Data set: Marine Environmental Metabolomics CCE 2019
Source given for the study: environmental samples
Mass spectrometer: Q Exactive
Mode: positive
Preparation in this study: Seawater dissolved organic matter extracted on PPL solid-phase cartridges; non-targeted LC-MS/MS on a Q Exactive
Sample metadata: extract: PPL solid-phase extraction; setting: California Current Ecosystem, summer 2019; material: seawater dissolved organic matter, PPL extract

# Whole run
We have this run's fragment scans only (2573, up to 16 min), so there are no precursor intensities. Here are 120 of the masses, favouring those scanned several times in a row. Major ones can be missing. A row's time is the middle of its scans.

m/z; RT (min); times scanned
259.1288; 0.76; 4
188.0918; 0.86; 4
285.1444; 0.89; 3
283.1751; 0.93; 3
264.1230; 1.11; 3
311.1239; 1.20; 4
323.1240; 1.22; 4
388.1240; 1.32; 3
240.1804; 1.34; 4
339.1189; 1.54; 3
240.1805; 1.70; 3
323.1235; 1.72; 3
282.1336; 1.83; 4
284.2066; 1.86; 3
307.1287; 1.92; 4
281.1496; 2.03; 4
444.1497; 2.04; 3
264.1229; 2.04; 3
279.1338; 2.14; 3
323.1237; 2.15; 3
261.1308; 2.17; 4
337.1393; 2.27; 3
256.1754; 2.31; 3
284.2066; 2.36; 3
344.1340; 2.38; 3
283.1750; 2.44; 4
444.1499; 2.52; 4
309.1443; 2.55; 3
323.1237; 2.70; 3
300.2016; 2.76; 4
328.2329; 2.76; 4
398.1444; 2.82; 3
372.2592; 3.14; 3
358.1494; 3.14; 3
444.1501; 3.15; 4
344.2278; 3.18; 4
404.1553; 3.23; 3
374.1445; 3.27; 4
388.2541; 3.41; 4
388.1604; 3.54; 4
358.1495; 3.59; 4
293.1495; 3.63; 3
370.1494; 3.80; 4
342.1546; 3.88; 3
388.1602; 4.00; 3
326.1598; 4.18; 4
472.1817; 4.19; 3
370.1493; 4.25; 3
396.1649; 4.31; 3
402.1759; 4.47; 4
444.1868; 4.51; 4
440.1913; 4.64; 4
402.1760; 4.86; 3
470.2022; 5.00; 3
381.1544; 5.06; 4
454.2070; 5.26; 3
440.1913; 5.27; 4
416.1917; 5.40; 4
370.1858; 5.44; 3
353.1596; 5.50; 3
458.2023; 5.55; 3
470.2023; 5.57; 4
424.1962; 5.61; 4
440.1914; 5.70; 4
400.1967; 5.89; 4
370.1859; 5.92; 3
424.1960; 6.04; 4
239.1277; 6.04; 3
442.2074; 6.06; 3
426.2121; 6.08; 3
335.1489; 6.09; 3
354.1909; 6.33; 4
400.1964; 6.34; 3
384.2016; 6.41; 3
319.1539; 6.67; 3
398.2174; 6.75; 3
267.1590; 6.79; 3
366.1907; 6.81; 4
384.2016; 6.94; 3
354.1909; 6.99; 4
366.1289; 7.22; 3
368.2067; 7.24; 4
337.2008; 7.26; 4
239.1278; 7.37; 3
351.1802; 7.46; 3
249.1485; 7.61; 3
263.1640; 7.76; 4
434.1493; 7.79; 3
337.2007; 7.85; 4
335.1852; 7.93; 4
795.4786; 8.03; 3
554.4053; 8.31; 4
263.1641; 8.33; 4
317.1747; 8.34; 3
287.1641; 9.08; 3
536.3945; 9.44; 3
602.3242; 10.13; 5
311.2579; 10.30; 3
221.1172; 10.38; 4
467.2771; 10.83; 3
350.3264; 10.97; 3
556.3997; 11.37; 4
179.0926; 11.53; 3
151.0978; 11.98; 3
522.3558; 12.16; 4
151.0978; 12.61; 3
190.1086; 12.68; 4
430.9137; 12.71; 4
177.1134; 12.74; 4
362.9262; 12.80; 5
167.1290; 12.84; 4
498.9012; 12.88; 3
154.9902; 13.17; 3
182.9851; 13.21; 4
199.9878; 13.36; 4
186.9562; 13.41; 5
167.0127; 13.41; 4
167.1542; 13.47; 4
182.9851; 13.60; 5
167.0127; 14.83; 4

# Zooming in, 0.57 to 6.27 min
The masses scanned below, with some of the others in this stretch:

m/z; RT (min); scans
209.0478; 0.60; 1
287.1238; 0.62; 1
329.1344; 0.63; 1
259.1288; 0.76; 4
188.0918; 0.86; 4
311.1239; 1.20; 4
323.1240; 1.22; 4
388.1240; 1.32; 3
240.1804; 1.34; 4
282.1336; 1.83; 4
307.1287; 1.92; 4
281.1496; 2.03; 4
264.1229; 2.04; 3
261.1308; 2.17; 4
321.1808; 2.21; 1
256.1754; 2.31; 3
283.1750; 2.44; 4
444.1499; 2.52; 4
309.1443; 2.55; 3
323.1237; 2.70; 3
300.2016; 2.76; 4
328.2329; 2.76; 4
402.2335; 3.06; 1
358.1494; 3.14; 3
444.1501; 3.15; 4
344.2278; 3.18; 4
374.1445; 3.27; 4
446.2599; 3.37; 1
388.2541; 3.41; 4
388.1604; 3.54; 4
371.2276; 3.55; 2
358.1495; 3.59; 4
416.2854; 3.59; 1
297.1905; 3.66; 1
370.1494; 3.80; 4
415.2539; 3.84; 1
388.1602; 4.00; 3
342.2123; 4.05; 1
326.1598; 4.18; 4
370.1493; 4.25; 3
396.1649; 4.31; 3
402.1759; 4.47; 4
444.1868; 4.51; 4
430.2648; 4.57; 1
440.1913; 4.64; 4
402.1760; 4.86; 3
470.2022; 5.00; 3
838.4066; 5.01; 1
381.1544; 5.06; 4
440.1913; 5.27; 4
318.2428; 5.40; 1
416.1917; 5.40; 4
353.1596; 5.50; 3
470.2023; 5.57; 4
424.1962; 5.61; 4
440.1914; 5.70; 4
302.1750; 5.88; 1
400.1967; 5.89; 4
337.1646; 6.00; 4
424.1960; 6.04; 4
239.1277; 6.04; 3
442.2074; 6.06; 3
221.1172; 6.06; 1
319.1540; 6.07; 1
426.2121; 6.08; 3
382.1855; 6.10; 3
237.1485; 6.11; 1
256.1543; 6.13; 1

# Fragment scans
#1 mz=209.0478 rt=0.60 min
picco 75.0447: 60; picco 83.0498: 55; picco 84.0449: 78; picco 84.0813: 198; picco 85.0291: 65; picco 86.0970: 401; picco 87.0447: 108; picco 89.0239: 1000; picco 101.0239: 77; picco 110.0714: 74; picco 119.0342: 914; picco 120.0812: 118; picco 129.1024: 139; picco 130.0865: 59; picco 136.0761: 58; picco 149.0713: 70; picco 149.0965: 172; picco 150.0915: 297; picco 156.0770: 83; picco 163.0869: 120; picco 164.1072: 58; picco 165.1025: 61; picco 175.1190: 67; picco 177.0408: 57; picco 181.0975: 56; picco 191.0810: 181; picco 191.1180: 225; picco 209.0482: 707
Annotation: Small ions: 120.0812 C8H10N+, 119.0342 C4H7O4+, 110.0714 C5H8N3+, 101.0239 C4H5O3+, 89.0239 C3H5O3+, 87.0447 C4H7O2+, 83.0498 C5H7O+, 75.0447 C3H7O2+. No formula scored well. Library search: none.

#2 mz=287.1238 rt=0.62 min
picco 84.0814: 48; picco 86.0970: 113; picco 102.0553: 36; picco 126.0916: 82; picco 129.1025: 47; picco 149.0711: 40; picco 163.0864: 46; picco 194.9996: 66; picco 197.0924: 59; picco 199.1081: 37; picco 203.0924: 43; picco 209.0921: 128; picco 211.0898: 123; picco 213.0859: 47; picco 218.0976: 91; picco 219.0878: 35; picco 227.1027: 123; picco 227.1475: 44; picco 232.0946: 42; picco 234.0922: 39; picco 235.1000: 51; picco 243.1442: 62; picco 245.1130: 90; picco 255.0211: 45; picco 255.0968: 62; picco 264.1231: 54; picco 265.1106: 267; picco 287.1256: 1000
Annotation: Tentative composition C12H19N2O6+.
Peak assignments: 287.1256 = C12H19N2O6+ precursor | 245.1130 = C10H17N2O5+ (loss of C2H2O) | 227.1027 = C10H15N2O4+ (loss of C2H4O2) | 209.0921 = C10H13N2O3+ (loss of C2H6O3) | 203.0924 = C9H15O5+ (loss of C3H4N2O) | 199.1081 = C9H15N2O3+ (loss of C3H4O3) | 197.0924 = C9H13N2O3+ (loss of C3H6O3) | 163.0864 = C9H11N2O+ (loss of C3H8O5) | 149.0711 = C8H9N2O+ (loss of C4H10O5) | 129.1025 = C6H13N2O+ (loss of C6H6O5) | 126.0916 = C7H12NO+ (loss of C5H7NO5) | 102.0553 = C4H8NO2+ (loss of C8H11NO4) | 86.0970 = C5H12N+ | 84.0814 = C5H10N+

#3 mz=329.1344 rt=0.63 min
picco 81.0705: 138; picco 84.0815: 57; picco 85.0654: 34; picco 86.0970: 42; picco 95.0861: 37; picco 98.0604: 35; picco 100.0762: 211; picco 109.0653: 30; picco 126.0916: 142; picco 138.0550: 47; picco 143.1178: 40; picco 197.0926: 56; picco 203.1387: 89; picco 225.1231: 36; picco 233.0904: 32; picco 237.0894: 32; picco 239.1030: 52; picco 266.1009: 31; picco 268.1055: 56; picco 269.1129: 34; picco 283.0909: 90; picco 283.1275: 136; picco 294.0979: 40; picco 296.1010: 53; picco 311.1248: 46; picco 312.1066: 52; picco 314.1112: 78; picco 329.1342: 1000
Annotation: Ion C14H21N2O7+, likely [M+H]+ of C14H20N2O7; structure open.
Ranked candidates for C14H20N2O7 [M+H]+: CC=C(NC1=C(OC)C(=NCC(=O)O)CC(O)(CO)C1)C(=O)O 0.10 | other 0.90
Peak assignments: 329.1342 = C14H21N2O7+ precursor | 314.1112 = C13H18N2O7+• | 311.1248 = C14H19N2O6+ (loss of H2O) | 296.1010 = C13H16N2O6+• | 294.0979 = C14H16NO6+ (loss of H2O + NH3) | 269.1129 = C12H17N2O5+ (loss of C2H4O2) | 268.1055 = C12H16N2O5+• | 239.1030 = C11H15N2O4+ (loss of C3H6O3) | 225.1231 = C11H17N2O3+ (loss of C3H4O4) | 197.0926 = C9H13N2O3+ (loss of C5H8O4) | 143.1178 = C7H15N2O+ (loss of C7H6O6) | 138.0550 = C7H8NO2+ (loss of C7H13NO5) | 126.0916 = C7H12NO+ | 109.0653 = C7H9O+ | 100.0762 = C5H10NO+ | 98.0604 = C5H8NO+ | 95.0861 = C7H11+ | 86.0970 = C5H12N+ | 85.0654 = C5H9O+ | 84.0815 = C5H10N+ | 81.0705 = C6H9+

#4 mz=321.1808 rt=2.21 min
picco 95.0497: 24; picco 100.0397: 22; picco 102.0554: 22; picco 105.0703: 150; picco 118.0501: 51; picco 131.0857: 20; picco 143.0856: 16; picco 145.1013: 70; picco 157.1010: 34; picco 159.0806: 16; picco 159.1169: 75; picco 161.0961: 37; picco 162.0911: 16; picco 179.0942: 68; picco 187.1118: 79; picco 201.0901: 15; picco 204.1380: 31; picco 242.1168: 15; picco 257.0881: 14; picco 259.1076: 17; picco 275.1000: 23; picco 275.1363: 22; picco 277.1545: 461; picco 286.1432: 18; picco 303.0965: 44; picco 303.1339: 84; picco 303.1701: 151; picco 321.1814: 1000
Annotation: Tentative composition C17H25N2O4+.
Peak assignments: 321.1814 = C17H25N2O4+ precursor | 303.1701 = C17H23N2O3+ (loss of H2O) | 277.1545 = C15H21N2O3+ (loss of C2H4O) | 204.1380 = C13H18NO+ (loss of C4H7NO3) | 187.1118 = C13H15O+ (loss of C4H10N2O3) | 179.0942 = C10H13NO2+• | 161.0961 = C11H13O+ (loss of C6H12N2O3) | 159.1169 = C12H15+ (loss of C5H10N2O4) | 157.1010 = C12H13+ (loss of C5H12N2O4) | 131.0857 = C10H11+ (loss of C7H14N2O4) | 118.0501 = C4H8NO3+ | 105.0703 = C8H9+ | 102.0554 = C4H8NO2+ | 100.0397 = C4H6NO2+ | 95.0497 = C6H7O+

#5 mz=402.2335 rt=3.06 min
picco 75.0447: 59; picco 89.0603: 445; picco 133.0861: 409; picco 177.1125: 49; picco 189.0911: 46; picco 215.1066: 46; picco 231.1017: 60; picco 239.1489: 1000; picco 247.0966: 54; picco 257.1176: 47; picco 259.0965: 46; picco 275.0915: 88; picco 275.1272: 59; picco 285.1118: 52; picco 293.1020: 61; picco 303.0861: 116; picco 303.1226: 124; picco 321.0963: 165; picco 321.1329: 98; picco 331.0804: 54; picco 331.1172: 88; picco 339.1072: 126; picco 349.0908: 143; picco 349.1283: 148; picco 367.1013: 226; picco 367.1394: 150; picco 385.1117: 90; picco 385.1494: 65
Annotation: Ion C16H36NO10+, likely [M+NH4]+ of C16H32O10; structure open.
Peak assignments: 239.1489 = C10H23O6+ (loss of C6H13NO4) | 215.1066 = C14H15O2+ | 189.0911 = C12H13O2+ | 177.1125 = C8H17O4+ | 89.0603 = C4H9O2+ | 75.0447 = C3H7O2+

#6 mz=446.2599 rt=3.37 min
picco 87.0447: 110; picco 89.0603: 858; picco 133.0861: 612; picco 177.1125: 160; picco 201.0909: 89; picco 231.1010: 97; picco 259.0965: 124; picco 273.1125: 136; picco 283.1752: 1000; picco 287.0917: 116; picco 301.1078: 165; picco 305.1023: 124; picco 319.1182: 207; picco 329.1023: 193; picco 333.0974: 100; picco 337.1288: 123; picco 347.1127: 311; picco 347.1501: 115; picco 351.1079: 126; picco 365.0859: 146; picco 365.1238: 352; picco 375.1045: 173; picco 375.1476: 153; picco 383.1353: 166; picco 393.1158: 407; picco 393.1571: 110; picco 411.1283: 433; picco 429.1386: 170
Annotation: Small ions: 89.0603 C4H9O2+, 87.0447 C4H7O2+. Often a marker: 89.0603 (polyethylene glycol unit); isomers are possible. No formula scored well. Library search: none.

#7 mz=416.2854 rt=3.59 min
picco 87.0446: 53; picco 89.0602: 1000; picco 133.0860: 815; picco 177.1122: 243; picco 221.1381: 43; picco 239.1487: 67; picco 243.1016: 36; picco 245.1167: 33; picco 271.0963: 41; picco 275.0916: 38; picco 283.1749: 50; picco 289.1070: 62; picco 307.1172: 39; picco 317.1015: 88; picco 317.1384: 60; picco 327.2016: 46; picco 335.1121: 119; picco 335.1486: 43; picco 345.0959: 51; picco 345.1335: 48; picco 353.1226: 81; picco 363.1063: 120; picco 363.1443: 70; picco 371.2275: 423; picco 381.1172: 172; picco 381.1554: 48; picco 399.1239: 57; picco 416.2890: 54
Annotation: Ion C18H42NO9+, likely [M+NH4]+ of C18H38O9; structure open. Class: Organooxygen compounds.
Peak assignments: 416.2890 = C18H42NO9+ precursor | 371.2275 = C16H35O9+ (loss of C2H7N) | 327.2016 = C14H31O8+ (loss of C4H11NO) | 283.1749 = C12H27O7+ (loss of C6H15NO2) | 239.1487 = C10H23O6+ (loss of C8H19NO3) | 221.1381 = C10H21O5+ | 177.1122 = C8H17O4+ | 89.0602 = C4H9O2+ | 87.0446 = C4H7O2+

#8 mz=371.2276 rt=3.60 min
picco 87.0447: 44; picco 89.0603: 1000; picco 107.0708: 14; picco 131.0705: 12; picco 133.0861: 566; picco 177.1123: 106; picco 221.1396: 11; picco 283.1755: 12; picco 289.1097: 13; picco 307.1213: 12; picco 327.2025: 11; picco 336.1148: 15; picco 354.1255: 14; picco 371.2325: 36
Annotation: Ion formula C16H35O9+; adduct and structure open. Class: Organooxygen compounds.
Peak assignments: 371.2325 = C16H35O9+ precursor | 177.1123 = C8H17O4+ (loss of C8H18O5) | 89.0603 = C4H9O2+ | 87.0447 = C4H7O2+

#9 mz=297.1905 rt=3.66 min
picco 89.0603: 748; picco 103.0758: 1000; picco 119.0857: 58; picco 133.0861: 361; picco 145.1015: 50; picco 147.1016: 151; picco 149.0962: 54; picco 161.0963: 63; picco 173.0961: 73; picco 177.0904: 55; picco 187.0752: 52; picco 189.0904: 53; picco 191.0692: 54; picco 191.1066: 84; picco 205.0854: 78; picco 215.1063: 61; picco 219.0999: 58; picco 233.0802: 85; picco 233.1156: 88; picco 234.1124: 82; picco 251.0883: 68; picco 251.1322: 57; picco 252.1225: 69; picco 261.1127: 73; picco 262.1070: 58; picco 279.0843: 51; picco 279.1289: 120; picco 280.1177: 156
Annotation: Ion C13H29O7+, likely [M+H]+ of C13H28O7; structure open.
Ranked candidates for C13H28O7 [M+H]+: hexaethylene glycol monomethyl ether, COCCOCCOCCOCCOCCOCCO 0.46 | other 0.54
Peak assignments: 161.0963 = C11H13O+ | 149.0962 = C10H13O+ | 147.1016 = C7H15O3+ (loss of C6H14O4) | 119.0857 = C9H11+ | 103.0758 = C5H11O2+ (loss of C8H18O5) | 89.0603 = C4H9O2+

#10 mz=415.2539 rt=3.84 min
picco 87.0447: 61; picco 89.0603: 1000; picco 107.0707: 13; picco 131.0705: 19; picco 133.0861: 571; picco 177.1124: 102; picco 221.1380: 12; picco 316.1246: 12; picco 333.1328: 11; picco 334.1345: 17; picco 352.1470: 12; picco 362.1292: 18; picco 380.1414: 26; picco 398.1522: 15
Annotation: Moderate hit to Nonaethylene glycol, OCCOCCOCCOCCOCCOCCOCCOCCOCCO; C18H38O10 as [M+H]+. The formula is firmer than the structure.
Peak assignments: 221.1380 = C10H21O5+ (loss of C8H18O5) | 177.1124 = C8H17O4+ | 131.0705 = C6H11O3+ | 107.0707 = C4H11O3+ | 89.0603 = C4H9O2+ | 87.0447 = C4H7O2+

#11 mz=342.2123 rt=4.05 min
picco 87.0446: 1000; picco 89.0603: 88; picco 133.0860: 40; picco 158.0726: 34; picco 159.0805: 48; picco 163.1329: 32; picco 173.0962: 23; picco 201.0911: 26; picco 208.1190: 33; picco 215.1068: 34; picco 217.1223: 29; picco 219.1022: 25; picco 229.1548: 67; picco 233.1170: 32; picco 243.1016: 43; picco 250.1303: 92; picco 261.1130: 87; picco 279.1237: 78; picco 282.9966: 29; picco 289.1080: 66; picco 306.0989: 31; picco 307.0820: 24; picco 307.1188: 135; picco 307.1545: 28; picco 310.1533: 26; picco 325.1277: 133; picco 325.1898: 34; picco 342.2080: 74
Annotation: Ion C14H32NO8+, likely [M+NH4]+ of C14H28O8; structure open.
Peak assignments: 159.0805 = C11H11O+ | 89.0603 = C4H9O2+ | 87.0446 = C4H7O2+

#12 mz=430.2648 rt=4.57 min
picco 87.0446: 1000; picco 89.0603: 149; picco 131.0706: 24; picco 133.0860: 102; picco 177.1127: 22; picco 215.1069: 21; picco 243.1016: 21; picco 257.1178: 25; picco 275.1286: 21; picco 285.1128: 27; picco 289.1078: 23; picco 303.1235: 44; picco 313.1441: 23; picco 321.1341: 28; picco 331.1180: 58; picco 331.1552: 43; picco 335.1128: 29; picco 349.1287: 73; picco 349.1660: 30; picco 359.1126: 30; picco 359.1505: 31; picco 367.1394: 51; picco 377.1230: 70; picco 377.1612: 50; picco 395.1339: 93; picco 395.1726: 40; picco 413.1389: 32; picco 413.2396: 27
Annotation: Ion C18H40NO10+, likely [M+NH4]+ of C18H36O10; structure open.
Ranked candidates for C18H36O10 [M+NH4]+: CC(=O)OCCOCCOCCOCCOCCOCCOCCOCCO (in silico) 0.10 | COC(=O)CCOCCOCCOCCOCCOCCOCCOCCO 0.03 | OCCOCCOCCOCCOC=COCCOCCOCCOCCO (in silico) 0.03 | other 0.84
Peak assignments: 89.0603 = C4H9O2+ | 87.0446 = C4H7O2+

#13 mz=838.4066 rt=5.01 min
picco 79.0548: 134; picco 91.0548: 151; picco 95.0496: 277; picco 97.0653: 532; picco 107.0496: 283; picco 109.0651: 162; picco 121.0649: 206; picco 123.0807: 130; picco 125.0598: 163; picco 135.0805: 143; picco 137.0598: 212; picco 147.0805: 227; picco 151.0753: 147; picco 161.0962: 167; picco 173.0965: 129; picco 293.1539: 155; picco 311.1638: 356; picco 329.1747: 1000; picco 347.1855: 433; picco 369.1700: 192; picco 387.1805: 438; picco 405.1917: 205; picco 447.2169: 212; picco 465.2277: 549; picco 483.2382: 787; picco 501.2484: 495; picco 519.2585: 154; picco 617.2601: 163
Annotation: Small ions: 161.0962 C11H13O+, 147.0805 C10H11O+, 135.0805 C9H11O+, 125.0598 C7H9O2+, 123.0807 C8H11O+, 121.0649 C8H9O+, 109.0651 C7H9O+, 107.0496 C7H7O+, 97.0653 C6H9O+, 95.0496 C6H7O+, 91.0548 C7H7+, 79.0548 C6H7+. Often a marker: 91.0548 (benzyl or tropylium); isomers are possible. No formula scored well. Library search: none.

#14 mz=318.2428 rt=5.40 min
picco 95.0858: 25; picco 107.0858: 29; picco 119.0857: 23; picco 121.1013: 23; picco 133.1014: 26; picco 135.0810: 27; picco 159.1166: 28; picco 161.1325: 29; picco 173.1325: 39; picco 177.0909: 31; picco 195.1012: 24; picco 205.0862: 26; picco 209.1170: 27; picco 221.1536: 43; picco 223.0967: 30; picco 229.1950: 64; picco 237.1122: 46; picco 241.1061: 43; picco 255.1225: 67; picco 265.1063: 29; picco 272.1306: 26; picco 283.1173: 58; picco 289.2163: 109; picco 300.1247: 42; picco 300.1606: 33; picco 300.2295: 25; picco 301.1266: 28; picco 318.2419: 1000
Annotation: Ion formula C20H32NO2+; adduct and structure open.
Peak assignments: 318.2419 = C20H32NO2+ precursor | 289.2163 = C19H29O2+ (loss of CH3N) | 229.1950 = C17H25+ (loss of C3H7NO2) | 221.1536 = C14H21O2+ (loss of C6H11N) | 177.0909 = C11H13O2+ (loss of C9H19N) | 173.1325 = C13H17+ (loss of C7H15NO2) | 161.1325 = C12H17+ (loss of C8H15NO2) | 159.1166 = C12H15+ (loss of C8H17NO2) | 135.0810 = C9H11O+ (loss of C11H21NO) | 121.1013 = C9H13+ (loss of C11H19NO2) | 119.0857 = C9H11+ (loss of C11H21NO2) | 107.0858 = C8H11+ | 95.0858 = C7H11+

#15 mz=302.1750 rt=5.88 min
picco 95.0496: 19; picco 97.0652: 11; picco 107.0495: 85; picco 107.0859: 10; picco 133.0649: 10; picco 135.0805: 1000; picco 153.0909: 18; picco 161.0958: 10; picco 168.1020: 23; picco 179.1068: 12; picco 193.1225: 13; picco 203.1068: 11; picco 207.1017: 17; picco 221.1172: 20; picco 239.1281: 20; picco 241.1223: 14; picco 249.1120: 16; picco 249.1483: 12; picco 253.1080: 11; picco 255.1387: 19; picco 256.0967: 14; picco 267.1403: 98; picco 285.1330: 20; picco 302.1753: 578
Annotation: Ion formula C18H24NO3+; adduct and structure open.
Peak assignments: 302.1753 = C18H24NO3+ precursor | 135.0805 = C9H11O+ (loss of C9H13NO2) | 107.0495 = C7H7O+ (loss of C11H17NO2)

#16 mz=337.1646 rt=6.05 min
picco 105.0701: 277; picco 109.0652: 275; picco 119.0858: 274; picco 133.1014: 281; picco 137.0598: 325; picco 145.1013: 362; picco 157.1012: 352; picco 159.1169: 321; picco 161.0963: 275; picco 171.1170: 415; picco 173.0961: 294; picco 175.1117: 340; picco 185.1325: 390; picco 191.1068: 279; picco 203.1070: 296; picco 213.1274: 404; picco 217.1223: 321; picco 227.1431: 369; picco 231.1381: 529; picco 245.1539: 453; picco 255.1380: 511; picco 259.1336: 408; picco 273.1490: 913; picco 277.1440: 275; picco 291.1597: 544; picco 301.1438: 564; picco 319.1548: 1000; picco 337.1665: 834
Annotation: Ion formula C18H25O6+; adduct and structure open.
Peak assignments: 337.1665 = C18H25O6+ precursor | 319.1548 = C18H23O5+ (loss of H2O) | 301.1438 = C18H21O4+ (loss of 2 H2O) | 291.1597 = C17H23O4+ (loss of CH2O2) | 277.1440 = C16H21O4+ (loss of C2H4O2) | 273.1490 = C17H21O3+ (loss of CH2O2 + H2O) | 259.1336 = C16H19O3+ (loss of C2H6O3) | 255.1380 = C17H19O2+ | 245.1539 = C16H21O2+ (loss of C2H4O4) | 231.1381 = C15H19O2+ (loss of C3H6O4) | 227.1431 = C16H19O+ (loss of C2H6O5) | 217.1223 = C14H17O2+ (loss of C4H8O4) | 213.1274 = C15H17O+ (loss of C3H8O5) | 203.1070 = C13H15O2+ (loss of C5H10O4) | 191.1068 = C12H15O2+ (loss of C6H10O4) | 185.1325 = C14H17+ (loss of C4H8O6) | 175.1117 = C12H15O+ (loss of C6H10O5) | 173.0961 = C12H13O+ (loss of C6H12O5) | 171.1170 = C13H15+ (loss of C5H10O6) | 161.0963 = C11H13O+ (loss of C7H12O5) | 159.1169 = C12H15+ (loss of C6H10O6) | 157.1012 = C12H13+ (loss of C6H12O6) | 137.0598 = C8H9O2+ | 119.0858 = C9H11+ | 109.0652 = C7H9O+ | 105.0701 = C8H9+

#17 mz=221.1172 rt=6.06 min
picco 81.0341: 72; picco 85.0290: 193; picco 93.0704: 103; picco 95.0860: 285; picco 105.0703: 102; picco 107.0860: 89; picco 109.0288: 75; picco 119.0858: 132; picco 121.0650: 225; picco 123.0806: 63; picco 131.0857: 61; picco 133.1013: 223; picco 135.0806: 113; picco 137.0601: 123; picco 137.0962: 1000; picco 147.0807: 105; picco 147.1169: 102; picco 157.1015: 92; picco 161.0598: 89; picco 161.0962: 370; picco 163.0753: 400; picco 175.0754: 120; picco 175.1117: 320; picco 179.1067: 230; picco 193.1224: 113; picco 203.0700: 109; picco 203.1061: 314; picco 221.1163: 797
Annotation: Ion formula C13H17O3+; adduct and structure open.
Peak assignments: 221.1163 = C13H17O3+ precursor | 193.1224 = C12H17O2+ (loss of CO) | 179.1067 = C11H15O2+ (loss of C2H2O) | 175.1117 = C12H15O+ (loss of CH2O2) | 175.0754 = C11H11O2+ (loss of C2H6O) | 163.0753 = C10H11O2+ (loss of C3H6O) | 161.0962 = C11H13O+ (loss of C2H4O2) | 161.0598 = C10H9O2+ (loss of C3H8O) | 157.1015 = C12H13+ (loss of CH2O2 + H2O) | 147.1169 = C11H15+ (loss of C2H2O3) | 147.0807 = C10H11O+ (loss of C3H6O2) | 137.0962 = C9H13O+ (loss of C4H4O2) | 137.0601 = C8H9O2+ (loss of C5H8O) | 135.0806 = C9H11O+ (loss of C4H6O2) | 131.0857 = C10H11+ (loss of C3H6O3) | 123.0806 = C8H11O+ (loss of C5H6O2) | 121.0650 = C8H9O+ (loss of C5H8O2) | 119.0858 = C9H11+ (loss of C4H6O3) | 109.0288 = C6H5O2+ (loss of C7H12O) | 107.0860 = C8H11+ (loss of C5H6O3) | 105.0703 = C8H9+ (loss of C5H8O3) | 95.0860 = C7H11+ (loss of C6H6O3) | 93.0704 = C7H9+ (loss of C6H8O3) | 85.0290 = C4H5O2+ (loss of C9H12O) | 81.0341 = C5H5O+ (loss of C8H12O2)

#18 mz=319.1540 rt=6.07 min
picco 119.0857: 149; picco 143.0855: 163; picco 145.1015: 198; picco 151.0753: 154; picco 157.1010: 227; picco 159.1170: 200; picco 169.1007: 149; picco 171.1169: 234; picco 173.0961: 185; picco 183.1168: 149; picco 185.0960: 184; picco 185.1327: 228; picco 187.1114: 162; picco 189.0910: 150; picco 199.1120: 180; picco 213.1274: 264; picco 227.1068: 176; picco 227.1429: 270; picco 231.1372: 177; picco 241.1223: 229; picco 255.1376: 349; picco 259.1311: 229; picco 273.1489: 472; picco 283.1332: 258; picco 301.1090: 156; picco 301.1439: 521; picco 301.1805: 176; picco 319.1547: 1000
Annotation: Ion formula C18H23O5+; adduct and structure open. May be an in-source fragment.
Peak assignments: 319.1547 = C18H23O5+ precursor | 301.1439 = C18H21O4+ (loss of H2O) | 283.1332 = C18H19O3+ (loss of 2 H2O) | 273.1489 = C17H21O3+ (loss of CH2O2) | 255.1376 = C17H19O2+ (loss of CH2O2 + H2O) | 241.1223 = C16H17O2+ (loss of C2H6O3) | 227.1429 = C16H19O+ (loss of C2H4O4) | 227.1068 = C15H15O2+ (loss of C3H8O3) | 213.1274 = C15H17O+ (loss of C3H6O4) | 199.1120 = C14H15O+ (loss of C4H8O4) | 189.0910 = C12H13O2+ (loss of C6H10O3) | 187.1114 = C13H15O+ (loss of C5H8O4) | 185.1327 = C14H17+ (loss of C4H6O5) | 185.0960 = C13H13O+ (loss of C5H10O4) | 183.1168 = C14H15+ (loss of C4H8O5) | 173.0961 = C12H13O+ (loss of C6H10O4) | 171.1169 = C13H15+ (loss of C5H8O5) | 169.1007 = C13H13+ (loss of C5H10O5) | 159.1170 = C12H15+ (loss of C6H8O5) | 157.1010 = C12H13+ (loss of C6H10O5) | 151.0753 = C9H11O2+ (loss of C9H12O3) | 143.0855 = C11H11+ (loss of C7H12O5) | 119.0857 = C9H11+

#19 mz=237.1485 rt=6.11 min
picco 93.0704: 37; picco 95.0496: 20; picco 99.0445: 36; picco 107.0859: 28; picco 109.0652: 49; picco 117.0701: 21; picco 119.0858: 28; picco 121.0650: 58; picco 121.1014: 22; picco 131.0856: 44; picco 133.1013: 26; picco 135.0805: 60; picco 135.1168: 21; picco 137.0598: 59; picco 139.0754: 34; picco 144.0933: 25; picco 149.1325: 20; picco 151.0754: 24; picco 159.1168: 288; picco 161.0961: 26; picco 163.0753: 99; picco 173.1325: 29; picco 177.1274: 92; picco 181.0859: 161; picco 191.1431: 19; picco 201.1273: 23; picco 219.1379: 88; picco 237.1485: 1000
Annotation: Ion C14H21O3+, likely [M+H]+ of C14H20O3; structure open.
Peak assignments: 237.1485 = C14H21O3+ precursor | 219.1379 = C14H19O2+ (loss of H2O) | 201.1273 = C14H17O+ (loss of 2 H2O) | 191.1431 = C13H19O+ (loss of CH2O2) | 181.0859 = C10H13O3+ (loss of C4H8) | 177.1274 = C12H17O+ (loss of C2H4O2) | 173.1325 = C13H17+ (loss of CH2O2 + H2O) | 163.0753 = C10H11O2+ (loss of C4H10O) | 161.0961 = C11H13O+ (loss of C3H8O2) | 159.1168 = C12H15+ (loss of C2H6O3) | 151.0754 = C9H11O2+ (loss of C5H10O) | 149.1325 = C11H17+ (loss of C3H4O3) | 139.0754 = C8H11O2+ (loss of C6H10O) | 137.0598 = C8H9O2+ (loss of C6H12O) | 135.1168 = C10H15+ (loss of C4H6O3) | 135.0805 = C9H11O+ (loss of C5H10O2) | 131.0856 = C10H11+ (loss of C4H10O3) | 121.1014 = C9H13+ (loss of C5H8O3) | 121.0650 = C8H9O+ (loss of C6H12O2) | 119.0858 = C9H11+ (loss of C5H10O3) | 117.0701 = C9H9+ (loss of C5H12O3) | 109.0652 = C7H9O+ (loss of C7H12O2) | 107.0859 = C8H11+ (loss of C6H10O3) | 99.0445 = C5H7O2+ (loss of C9H14O) | 95.0496 = C6H7O+ (loss of C8H14O2) | 93.0704 = C7H9+ (loss of C7H12O3)

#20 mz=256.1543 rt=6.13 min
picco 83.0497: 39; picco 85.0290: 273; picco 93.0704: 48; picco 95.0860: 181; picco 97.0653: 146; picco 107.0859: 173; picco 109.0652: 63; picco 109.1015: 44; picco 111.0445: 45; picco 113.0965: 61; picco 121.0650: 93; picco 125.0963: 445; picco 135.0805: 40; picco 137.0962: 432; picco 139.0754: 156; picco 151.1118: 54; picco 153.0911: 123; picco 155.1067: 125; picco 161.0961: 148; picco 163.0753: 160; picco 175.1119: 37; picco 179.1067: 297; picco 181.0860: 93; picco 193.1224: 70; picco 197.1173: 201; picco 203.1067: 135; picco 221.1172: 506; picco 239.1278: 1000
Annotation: Ion formula C13H22NO4+; adduct and structure open.
Peak assignments: 239.1278 = C13H19O4+ (loss of NH3) | 221.1172 = C13H17O3+ (loss of H2O + NH3) | 203.1067 = C13H15O2+ (loss of 2 H2O + NH3) | 197.1173 = C11H17O3+ (loss of C2H5NO) | 193.1224 = C12H17O2+ (loss of CH5NO2) | 181.0860 = C10H13O3+ (loss of C3H9NO) | 179.1067 = C11H15O2+ (loss of C2H7NO2) | 163.0753 = C10H11O2+ | 161.0961 = C11H13O+ | 155.1067 = C9H15O2+ (loss of C4H7NO2) | 153.0911 = C9H13O2+ (loss of C4H9NO2) | 151.1118 = C10H15O+ (loss of C3H7NO3) | 139.0754 = C8H11O2+ (loss of C5H11NO2) | 137.0962 = C9H13O+ (loss of C4H9NO3) | 125.0963 = C8H13O+ (loss of C5H9NO3) | 121.0650 = C8H9O+ (loss of C5H13NO3) | 113.0965 = C7H13O+ (loss of C6H9NO3) | 111.0445 = C6H7O2+ (loss of C7H15NO2) | 109.1015 = C8H13+ (loss of C5H9NO4) | 109.0652 = C7H9O+ (loss of C6H13NO3) | 107.0859 = C8H11+ (loss of C5H11NO4) | 97.0653 = C6H9O+ (loss of C7H13NO3) | 95.0860 = C7H11+ (loss of C6H11NO4) | 93.0704 = C7H9+ (loss of C6H13NO4) | 85.0290 = C4H5O2+ (loss of C9H17NO2)

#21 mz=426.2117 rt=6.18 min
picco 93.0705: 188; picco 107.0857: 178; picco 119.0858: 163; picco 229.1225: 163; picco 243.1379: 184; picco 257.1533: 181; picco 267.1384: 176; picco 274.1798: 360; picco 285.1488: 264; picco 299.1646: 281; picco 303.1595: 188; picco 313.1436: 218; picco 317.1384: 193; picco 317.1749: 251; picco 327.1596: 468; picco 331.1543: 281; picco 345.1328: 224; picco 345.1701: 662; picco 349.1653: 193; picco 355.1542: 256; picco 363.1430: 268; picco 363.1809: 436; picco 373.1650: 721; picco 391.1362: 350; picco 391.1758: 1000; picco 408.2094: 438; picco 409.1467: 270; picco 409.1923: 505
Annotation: Ion formula C21H32NO8+; adduct and structure open.
Peak assignments: 391.1758 = C21H27O7+ (loss of H2O + NH3) | 373.1650 = C21H25O6+ (loss of 2 H2O + NH3) | 363.1809 = C20H27O6+ (loss of CH5NO2) | 355.1542 = C21H23O5+ | 349.1653 = C19H25O6+ (loss of C2H7NO2) | 345.1701 = C20H25O5+ | 331.1543 = C19H23O5+ | 327.1596 = C20H23O4+ | 317.1749 = C19H25O4+ (loss of C2H7NO4) | 317.1384 = C18H21O5+ | 313.1436 = C19H21O4+ | 303.1595 = C18H23O4+ (loss of C3H9NO4) | 299.1646 = C19H23O3+ | 285.1488 = C18H21O3+ | 274.1798 = C17H24NO2+ (loss of C4H8O6) | 267.1384 = C18H19O2+ | 257.1533 = C17H21O2+ (loss of C4H11NO6) | 243.1379 = C16H19O2+ (loss of C5H13NO6) | 229.1225 = C15H17O2+ (loss of C6H15NO6) | 119.0858 = C9H11+ | 107.0857 = C8H11+ | 93.0705 = C7H9+

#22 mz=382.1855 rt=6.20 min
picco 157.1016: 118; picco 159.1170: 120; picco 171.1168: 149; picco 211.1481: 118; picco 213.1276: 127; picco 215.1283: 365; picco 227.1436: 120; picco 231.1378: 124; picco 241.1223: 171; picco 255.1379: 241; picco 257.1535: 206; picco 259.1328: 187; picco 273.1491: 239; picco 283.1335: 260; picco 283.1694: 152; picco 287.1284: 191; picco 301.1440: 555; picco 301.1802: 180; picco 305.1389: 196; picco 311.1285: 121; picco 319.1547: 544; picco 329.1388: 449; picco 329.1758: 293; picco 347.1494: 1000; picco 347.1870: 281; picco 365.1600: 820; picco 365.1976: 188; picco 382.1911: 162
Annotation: Ion C19H28NO7+, likely [M+NH4]+ of C19H24O7; structure open.
Peak assignments: 382.1911 = C19H28NO7+ precursor | 365.1600 = C19H25O7+ (loss of NH3) | 347.1494 = C19H23O6+ (loss of H2O + NH3) | 329.1388 = C19H21O5+ (loss of 2 H2O + NH3) | 319.1547 = C18H23O5+ (loss of CH5NO2) | 311.1285 = C19H19O4+ | 305.1389 = C17H21O5+ (loss of C2H7NO2) | 301.1440 = C18H21O4+ | 287.1284 = C17H19O4+ | 283.1335 = C18H19O3+ | 273.1491 = C17H21O3+ (loss of C2H7NO4) | 259.1328 = C16H19O3+ (loss of C3H9NO4) | 257.1535 = C17H21O2+ (loss of C2H7NO5) | 255.1379 = C17H19O2+ | 241.1223 = C16H17O2+ | 231.1378 = C15H19O2+ (loss of C4H9NO5) | 227.1436 = C16H19O+ (loss of C3H9NO6) | 215.1283 = C11H19O4+ (loss of C8H9NO3) | 213.1276 = C15H17O+ (loss of C4H11NO6) | 211.1481 = C16H19+ (loss of C3H9NO7) | 171.1168 = C13H15+ | 159.1170 = C12H15+ | 157.1016 = C12H13+

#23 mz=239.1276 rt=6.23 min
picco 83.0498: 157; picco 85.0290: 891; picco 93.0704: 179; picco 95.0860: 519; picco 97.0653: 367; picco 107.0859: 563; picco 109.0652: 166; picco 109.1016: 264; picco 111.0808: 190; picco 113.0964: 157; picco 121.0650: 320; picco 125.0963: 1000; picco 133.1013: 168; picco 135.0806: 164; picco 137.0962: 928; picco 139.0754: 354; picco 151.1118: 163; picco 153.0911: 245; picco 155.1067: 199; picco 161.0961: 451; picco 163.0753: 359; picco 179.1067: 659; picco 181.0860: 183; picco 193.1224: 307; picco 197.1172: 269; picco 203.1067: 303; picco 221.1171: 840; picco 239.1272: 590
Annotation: Ion C13H19O4+, likely [M+H]+ of C13H18O4; structure open.
Peak assignments: 239.1272 = C13H19O4+ precursor | 221.1171 = C13H17O3+ (loss of H2O) | 203.1067 = C13H15O2+ (loss of 2 H2O) | 197.1172 = C11H17O3+ (loss of C2H2O) | 193.1224 = C12H17O2+ (loss of CH2O2) | 181.0860 = C10H13O3+ (loss of C3H6O) | 179.1067 = C11H15O2+ (loss of C2H4O2) | 163.0753 = C10H11O2+ (loss of C3H8O2) | 161.0961 = C11H13O+ (loss of C2H6O3) | 155.1067 = C9H15O2+ (loss of C4H4O2) | 153.0911 = C9H13O2+ (loss of C4H6O2) | 151.1118 = C10H15O+ (loss of C3H4O3) | 139.0754 = C8H11O2+ (loss of C5H8O2) | 137.0962 = C9H13O+ (loss of C4H6O3) | 135.0806 = C9H11O+ (loss of C4H8O3) | 125.0963 = C8H13O+ (loss of C5H6O3) | 121.0650 = C8H9O+ (loss of C5H10O3) | 113.0964 = C7H13O+ (loss of C6H6O3) | 111.0808 = C7H11O+ (loss of C6H8O3) | 109.1016 = C8H13+ (loss of C5H6O4) | 109.0652 = C7H9O+ (loss of C6H10O3) | 107.0859 = C8H11+ (loss of C5H8O4) | 97.0653 = C6H9O+ (loss of C7H10O3) | 95.0860 = C7H11+ (loss of C6H8O4) | 93.0704 = C7H9+ (loss of C6H10O4) | 85.0290 = C4H5O2+ (loss of C9H14O2) | 83.0498 = C5H7O+ (loss of C8H12O3)

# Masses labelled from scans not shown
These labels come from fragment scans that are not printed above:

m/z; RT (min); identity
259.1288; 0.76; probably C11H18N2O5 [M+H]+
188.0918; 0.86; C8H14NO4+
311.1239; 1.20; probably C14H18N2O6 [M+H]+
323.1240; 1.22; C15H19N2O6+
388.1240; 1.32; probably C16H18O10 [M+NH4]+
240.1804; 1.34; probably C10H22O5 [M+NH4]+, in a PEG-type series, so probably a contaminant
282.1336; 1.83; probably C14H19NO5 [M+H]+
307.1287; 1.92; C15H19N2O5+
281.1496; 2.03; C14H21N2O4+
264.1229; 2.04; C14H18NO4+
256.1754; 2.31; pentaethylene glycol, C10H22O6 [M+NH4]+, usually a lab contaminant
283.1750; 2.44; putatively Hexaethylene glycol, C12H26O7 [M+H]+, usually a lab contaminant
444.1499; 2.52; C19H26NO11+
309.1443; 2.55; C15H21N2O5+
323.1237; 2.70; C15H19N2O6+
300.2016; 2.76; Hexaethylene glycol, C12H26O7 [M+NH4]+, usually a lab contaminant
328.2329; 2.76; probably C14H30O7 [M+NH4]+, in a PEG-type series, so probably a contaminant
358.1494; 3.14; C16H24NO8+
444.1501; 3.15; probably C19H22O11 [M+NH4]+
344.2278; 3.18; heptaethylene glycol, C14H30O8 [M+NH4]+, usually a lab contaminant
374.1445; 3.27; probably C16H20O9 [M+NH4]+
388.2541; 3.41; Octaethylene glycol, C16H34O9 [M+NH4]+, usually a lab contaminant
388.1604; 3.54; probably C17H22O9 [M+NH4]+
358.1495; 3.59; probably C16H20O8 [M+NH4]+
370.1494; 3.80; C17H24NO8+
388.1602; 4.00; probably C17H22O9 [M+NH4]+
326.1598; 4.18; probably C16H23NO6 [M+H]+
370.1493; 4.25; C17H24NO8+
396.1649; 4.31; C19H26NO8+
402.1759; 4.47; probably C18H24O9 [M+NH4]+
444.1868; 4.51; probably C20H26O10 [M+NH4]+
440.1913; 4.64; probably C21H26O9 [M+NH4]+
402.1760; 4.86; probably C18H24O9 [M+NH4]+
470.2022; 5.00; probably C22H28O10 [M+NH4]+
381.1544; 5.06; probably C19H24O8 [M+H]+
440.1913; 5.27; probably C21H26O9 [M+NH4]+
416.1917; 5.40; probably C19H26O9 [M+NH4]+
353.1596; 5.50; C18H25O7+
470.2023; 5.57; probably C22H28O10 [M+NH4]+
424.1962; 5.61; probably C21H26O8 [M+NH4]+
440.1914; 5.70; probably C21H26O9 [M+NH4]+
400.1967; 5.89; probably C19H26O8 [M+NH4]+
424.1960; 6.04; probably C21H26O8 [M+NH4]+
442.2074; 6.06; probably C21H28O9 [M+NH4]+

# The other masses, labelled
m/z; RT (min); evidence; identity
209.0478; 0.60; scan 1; unassigned
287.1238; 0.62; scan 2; tentatively C12H19N2O6+
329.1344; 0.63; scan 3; probably C14H20N2O7 [M+H]+
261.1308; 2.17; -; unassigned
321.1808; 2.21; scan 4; tentatively C17H25N2O4+
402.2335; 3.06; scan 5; probably C16H32O10 [M+NH4]+
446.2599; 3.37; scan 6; unassigned
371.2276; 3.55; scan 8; C16H35O9+
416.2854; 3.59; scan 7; probably C18H38O9 [M+NH4]+, in a PEG-type series, so probably a contaminant
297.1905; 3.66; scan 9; probably C13H28O7 [M+H]+
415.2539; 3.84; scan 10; tentatively Nonaethylene glycol or an isomer, C18H38O10 [M+H]+, usually a lab contaminant
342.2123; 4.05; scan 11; probably C14H28O8 [M+NH4]+
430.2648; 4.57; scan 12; probably C18H36O10 [M+NH4]+
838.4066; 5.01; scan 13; unassigned
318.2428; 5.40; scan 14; C20H32NO2+
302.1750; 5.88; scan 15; C18H24NO3+
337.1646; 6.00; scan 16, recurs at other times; C18H25O6+ (perhaps background, or a peak's tail)
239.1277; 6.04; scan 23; probably C13H18O4 [M+H]+
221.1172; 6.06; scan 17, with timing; probably [M+H-H2O]+ of the molecule that gives 239.1277 (C13H18O4)
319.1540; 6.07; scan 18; C18H23O5+
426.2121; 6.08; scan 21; C21H32NO8+
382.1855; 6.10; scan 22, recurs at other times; probably C19H24O7 [M+NH4]+ (perhaps background, or a peak's tail)
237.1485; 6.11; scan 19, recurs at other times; probably C14H20O3 [M+H]+ (perhaps background, or a peak's tail)
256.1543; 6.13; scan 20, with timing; probably [M+NH4]+ of the molecule that gives 239.1277 (C13H18O4)

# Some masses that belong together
- At 6.04 min, 3 masses probably come from one molecule, C13H18O4: 239.1277 [M+H]+, 256.1543 [M+NH4]+ and 221.1172 [M+H-H2O]+.